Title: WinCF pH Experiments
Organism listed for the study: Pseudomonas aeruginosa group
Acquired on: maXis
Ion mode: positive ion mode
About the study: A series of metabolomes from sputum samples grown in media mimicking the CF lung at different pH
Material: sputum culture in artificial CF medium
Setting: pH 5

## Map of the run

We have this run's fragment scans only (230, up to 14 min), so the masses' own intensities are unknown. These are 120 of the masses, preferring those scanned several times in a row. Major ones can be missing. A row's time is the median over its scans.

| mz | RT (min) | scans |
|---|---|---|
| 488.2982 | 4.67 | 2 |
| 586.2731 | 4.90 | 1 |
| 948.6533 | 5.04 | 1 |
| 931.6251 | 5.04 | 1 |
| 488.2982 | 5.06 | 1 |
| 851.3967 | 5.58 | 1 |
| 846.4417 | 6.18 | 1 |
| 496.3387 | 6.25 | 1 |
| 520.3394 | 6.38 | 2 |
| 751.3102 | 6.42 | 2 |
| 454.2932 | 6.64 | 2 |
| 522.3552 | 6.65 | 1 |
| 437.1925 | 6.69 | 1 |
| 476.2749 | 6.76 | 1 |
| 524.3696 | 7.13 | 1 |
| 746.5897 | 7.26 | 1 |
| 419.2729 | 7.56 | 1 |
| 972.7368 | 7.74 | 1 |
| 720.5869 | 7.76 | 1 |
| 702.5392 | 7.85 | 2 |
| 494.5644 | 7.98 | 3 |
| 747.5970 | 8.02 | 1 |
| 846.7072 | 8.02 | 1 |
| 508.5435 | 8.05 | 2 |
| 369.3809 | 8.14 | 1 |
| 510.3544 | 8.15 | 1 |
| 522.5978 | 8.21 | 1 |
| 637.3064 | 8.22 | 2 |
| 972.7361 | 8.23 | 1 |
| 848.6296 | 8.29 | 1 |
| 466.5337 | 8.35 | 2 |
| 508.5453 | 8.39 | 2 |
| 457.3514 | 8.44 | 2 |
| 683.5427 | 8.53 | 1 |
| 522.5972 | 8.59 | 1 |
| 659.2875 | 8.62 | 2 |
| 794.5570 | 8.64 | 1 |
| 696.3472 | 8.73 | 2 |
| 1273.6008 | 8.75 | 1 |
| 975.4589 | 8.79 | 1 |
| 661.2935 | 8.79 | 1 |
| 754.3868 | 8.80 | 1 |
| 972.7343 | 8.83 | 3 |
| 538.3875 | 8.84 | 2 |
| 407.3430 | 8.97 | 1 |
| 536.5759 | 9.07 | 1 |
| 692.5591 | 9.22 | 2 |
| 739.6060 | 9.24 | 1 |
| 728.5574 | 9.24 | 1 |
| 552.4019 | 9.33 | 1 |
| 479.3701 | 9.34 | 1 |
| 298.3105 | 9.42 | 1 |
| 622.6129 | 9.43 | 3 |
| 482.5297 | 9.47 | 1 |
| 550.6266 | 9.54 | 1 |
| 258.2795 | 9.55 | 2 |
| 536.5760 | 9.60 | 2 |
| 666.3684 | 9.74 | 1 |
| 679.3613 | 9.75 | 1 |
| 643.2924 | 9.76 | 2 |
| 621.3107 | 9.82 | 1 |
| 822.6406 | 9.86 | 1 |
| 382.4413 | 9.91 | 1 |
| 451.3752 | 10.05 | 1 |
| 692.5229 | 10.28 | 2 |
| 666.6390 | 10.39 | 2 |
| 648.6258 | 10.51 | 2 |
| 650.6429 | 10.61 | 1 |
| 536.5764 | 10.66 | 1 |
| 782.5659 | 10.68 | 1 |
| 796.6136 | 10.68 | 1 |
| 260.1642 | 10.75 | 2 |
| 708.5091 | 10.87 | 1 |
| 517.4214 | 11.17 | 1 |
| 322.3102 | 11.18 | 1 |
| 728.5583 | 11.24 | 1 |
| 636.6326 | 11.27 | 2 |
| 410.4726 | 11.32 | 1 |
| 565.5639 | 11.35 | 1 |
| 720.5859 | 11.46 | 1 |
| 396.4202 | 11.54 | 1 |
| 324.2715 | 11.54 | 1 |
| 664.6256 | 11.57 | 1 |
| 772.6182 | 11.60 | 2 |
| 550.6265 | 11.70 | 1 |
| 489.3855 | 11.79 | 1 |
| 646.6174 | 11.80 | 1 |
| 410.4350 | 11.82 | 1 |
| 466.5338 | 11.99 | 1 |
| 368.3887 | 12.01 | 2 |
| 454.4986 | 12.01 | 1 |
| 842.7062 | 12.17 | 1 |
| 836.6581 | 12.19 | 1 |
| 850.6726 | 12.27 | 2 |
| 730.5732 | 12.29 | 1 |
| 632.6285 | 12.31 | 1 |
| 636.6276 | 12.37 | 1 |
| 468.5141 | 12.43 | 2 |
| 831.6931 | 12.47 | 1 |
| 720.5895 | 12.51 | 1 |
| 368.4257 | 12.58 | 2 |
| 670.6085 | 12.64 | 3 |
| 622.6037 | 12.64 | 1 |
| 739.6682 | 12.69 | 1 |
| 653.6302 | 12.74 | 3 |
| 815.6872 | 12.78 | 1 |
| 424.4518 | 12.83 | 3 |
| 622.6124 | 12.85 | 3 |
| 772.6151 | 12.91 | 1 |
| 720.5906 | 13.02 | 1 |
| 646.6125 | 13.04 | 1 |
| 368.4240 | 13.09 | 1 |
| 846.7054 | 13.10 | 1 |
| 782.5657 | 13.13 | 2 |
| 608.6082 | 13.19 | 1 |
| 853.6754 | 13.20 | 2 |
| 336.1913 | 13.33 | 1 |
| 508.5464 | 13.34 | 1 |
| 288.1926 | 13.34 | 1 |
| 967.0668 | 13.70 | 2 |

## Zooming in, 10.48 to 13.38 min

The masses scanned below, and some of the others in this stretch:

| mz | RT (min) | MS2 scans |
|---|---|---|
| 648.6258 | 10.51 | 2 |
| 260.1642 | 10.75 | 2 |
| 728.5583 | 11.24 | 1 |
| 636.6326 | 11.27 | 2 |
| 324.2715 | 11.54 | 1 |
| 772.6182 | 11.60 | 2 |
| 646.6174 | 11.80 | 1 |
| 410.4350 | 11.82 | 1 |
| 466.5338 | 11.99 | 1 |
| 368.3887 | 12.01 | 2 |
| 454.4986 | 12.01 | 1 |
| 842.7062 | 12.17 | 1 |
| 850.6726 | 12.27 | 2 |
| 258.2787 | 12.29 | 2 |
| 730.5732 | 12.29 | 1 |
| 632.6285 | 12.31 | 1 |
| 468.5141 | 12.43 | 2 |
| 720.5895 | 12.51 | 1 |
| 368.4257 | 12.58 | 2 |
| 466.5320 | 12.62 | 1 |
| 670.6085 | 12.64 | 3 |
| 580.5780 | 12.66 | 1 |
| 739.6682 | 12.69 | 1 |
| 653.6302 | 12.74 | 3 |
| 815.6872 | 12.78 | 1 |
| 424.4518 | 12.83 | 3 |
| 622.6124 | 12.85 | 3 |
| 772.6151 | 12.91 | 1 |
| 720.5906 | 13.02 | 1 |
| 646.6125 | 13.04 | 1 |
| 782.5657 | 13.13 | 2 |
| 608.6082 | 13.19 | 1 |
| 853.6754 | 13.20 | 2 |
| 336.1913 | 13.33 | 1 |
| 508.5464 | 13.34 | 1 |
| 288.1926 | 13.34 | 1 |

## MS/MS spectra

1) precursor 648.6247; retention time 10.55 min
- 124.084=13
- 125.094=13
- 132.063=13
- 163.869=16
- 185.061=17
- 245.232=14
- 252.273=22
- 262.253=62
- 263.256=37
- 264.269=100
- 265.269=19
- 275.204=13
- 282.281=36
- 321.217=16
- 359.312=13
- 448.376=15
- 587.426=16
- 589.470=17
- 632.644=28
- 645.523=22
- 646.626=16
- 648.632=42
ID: Composition C42H82NO3+; not identified further. This scan alone may not settle the call. Much of the strong signal is not assigned to this ion.

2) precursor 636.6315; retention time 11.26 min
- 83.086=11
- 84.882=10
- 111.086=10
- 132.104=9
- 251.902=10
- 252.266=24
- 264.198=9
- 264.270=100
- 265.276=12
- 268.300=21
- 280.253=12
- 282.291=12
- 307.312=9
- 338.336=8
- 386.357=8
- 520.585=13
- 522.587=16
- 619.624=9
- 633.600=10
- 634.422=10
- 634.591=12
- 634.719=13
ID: Likely the lipid Cer 41:1;O2 (C41H81NO3, [M+H]+).
Peak assignments:
  83.086 C6H11+
  264.270 C18H34N+
  268.300 C18H38N+

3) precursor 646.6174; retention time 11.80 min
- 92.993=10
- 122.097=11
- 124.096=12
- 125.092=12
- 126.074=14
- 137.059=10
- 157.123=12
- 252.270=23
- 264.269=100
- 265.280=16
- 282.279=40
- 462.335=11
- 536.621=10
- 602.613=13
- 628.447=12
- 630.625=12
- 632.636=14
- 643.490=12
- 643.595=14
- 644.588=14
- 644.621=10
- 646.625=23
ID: Best ion formula, uncertain: C42H80NO3+. This scan alone may not settle the call.

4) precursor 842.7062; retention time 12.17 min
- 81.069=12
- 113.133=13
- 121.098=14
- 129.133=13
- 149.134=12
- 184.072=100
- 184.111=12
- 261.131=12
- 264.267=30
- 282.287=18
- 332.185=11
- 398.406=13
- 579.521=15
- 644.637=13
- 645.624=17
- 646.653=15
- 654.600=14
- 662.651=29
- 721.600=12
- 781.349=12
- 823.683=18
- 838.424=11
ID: Low-mass fragments fit 113.133 C8H17+.

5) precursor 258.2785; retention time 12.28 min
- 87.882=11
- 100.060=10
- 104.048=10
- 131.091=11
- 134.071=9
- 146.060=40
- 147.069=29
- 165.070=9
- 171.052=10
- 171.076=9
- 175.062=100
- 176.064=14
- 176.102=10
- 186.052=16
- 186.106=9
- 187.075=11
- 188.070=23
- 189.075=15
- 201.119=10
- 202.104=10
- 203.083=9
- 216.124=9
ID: Unknown.

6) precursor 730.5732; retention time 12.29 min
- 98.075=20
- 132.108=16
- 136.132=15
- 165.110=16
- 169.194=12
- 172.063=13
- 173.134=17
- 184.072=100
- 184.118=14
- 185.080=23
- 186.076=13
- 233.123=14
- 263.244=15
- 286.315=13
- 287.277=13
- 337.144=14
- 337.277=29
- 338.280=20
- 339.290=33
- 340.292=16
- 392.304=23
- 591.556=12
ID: Best ion formula, uncertain: C41H81NO7P+.

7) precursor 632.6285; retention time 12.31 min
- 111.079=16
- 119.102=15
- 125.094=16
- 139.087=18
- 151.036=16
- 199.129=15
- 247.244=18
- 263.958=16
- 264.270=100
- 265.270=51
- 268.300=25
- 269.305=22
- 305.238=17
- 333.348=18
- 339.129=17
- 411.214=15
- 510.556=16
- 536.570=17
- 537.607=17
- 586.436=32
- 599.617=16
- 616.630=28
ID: Low-mass fragments fit 139.087 C7H11N2O+.

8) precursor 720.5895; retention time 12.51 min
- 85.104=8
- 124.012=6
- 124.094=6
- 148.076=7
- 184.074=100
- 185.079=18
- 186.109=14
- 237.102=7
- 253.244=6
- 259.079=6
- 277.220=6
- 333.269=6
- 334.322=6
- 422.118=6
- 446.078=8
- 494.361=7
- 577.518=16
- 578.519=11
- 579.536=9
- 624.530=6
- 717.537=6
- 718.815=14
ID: [M+H]+ of PC O-32:0, C40H82NO7P (rule-based lipid annotation). Sum composition; the individual chains are not resolved.
Peak assignments:
  148.076 C9H10NO+
  184.074 C5H15NO4P+
  494.361 C25H53NO6P+
  577.518 C37H69O4+
  579.536 C37H71O4+
  624.530 C34H75NO6P+ (loss of C6H8O)

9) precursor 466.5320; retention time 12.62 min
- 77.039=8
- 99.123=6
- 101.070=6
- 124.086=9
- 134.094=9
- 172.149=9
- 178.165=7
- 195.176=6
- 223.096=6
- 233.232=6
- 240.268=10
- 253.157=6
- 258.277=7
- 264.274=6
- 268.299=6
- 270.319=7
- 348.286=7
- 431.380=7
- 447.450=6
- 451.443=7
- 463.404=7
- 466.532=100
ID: Best ion formula, uncertain: C32H68N+. This scan alone may not settle the call.

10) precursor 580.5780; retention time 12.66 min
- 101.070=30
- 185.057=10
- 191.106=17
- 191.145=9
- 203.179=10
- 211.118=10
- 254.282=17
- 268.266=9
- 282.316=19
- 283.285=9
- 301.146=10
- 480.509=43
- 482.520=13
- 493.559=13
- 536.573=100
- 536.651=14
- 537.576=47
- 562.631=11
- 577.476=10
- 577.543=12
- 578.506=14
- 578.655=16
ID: Low-mass fragments fit 101.070 C4H9N2O+.

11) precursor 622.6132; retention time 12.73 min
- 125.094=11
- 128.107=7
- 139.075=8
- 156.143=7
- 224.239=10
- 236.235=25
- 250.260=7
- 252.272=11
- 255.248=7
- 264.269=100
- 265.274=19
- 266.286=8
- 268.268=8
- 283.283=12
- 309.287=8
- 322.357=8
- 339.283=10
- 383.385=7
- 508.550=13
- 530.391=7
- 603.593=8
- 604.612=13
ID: Lipid: Cer 18:1;O2/22:0 (C40H79NO3, [M+H]+). Double-bond positions are not determined.
Peak assignments:
  128.107 C7H14NO+
  139.075 C8H11O2+
  264.269 C18H34N+

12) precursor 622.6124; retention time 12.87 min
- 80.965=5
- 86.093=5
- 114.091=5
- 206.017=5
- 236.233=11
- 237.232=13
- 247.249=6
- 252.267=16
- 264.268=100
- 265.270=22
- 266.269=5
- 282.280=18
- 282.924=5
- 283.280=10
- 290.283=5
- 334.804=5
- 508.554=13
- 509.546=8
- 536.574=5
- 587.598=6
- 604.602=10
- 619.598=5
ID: Lipid: Cer 18:1;O2/22:0 (C40H79NO3, [M+H]+). Double-bond positions are not determined.
Peak assignments:
  114.091 C6H12NO+
  252.267 C17H34N+
  264.268 C18H34N+
  282.280 C18H36NO+
  290.283 C20H36N+
  536.574 C36H74NO+ (loss of C4H6O2)
  604.602 C40H78NO2+ (loss of H2O)

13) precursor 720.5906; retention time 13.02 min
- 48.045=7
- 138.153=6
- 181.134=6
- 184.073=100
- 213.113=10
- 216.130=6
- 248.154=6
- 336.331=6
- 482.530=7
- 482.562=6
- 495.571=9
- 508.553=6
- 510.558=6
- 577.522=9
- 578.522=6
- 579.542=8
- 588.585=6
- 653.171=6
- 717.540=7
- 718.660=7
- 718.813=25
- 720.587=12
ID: ether phosphatidylcholine; PC O-32:0; C40H82NO7P; [M+H]+. Sum composition; the individual chains are not resolved.
Peak assignments:
  48.045 CH6NO+
  184.073 C5H15NO4P+
  482.530 C32H68NO+
  510.558 C34H72NO+
  577.522 C37H69O4+
  720.587 C40H83NO7P+ (precursor)

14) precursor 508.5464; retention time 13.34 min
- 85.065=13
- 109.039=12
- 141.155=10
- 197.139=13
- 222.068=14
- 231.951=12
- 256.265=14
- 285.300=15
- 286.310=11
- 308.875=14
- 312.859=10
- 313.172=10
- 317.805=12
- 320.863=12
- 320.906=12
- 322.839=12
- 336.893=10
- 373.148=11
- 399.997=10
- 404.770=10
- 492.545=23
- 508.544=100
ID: Best ion formula, uncertain: C34H70NO+. This scan alone may not settle the call. Much of the strong signal is not assigned to this ion.

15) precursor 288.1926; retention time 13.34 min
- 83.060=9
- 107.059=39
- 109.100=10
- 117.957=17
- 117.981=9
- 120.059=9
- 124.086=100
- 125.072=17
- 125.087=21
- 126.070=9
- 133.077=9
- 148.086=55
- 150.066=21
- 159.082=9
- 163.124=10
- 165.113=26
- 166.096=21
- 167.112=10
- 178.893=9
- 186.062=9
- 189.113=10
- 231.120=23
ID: Best ion formula, uncertain: C14H22N7+. Another ion of the same compound would help confirm this.
Peak assignments:
  83.060 C4H7N2+
  124.086 C6H10N3+
  133.077 C8H9N2+
  148.086 C8H10N3+
  165.113 C8H13N4+
  166.096 C6H10N6+•
  189.113 C10H13N4+ (loss of C4H9N3)

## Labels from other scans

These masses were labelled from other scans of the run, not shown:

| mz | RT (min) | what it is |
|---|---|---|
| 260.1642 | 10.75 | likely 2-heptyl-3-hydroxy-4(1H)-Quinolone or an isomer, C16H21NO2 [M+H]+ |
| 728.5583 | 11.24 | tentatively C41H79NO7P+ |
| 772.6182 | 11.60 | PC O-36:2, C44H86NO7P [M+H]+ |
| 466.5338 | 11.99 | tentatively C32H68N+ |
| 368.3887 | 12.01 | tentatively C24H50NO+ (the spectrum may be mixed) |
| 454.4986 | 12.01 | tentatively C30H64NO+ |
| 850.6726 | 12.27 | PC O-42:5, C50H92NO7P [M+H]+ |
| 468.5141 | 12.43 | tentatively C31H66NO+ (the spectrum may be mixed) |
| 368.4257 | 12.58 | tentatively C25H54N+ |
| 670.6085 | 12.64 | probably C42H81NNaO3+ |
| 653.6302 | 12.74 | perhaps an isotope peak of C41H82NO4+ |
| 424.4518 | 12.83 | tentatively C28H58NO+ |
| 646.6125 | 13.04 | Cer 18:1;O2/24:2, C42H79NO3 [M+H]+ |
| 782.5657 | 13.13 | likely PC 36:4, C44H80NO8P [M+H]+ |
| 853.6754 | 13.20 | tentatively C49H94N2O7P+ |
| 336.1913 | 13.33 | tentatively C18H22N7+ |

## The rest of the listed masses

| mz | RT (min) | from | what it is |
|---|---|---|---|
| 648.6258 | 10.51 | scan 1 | probably C42H82NO3+ (the spectrum may be mixed) |
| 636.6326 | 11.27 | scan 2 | likely Cer 41:1;O2, C41H81NO3 [M+H]+ |
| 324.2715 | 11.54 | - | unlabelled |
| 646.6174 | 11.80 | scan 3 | tentatively C42H80NO3+ |
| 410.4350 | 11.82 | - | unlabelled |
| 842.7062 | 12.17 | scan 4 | unlabelled |
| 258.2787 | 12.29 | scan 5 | unlabelled |
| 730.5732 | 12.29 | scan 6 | tentatively C41H81NO7P+ |
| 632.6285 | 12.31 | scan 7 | unlabelled |
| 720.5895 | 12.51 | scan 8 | PC O-32:0, C40H82NO7P [M+H]+ |
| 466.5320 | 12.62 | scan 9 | tentatively C32H68N+ |
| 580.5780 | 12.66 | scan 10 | unlabelled |
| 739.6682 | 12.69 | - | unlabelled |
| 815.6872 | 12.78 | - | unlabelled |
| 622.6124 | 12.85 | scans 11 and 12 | Cer 18:1;O2/22:0, C40H79NO3 [M+H]+ |
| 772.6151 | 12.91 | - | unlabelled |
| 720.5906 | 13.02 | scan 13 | PC O-32:0, C40H82NO7P [M+H]+ |
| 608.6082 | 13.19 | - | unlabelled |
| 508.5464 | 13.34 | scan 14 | tentatively C34H70NO+ (the spectrum may be mixed) |
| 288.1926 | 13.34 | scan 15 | tentatively C14H22N7+ |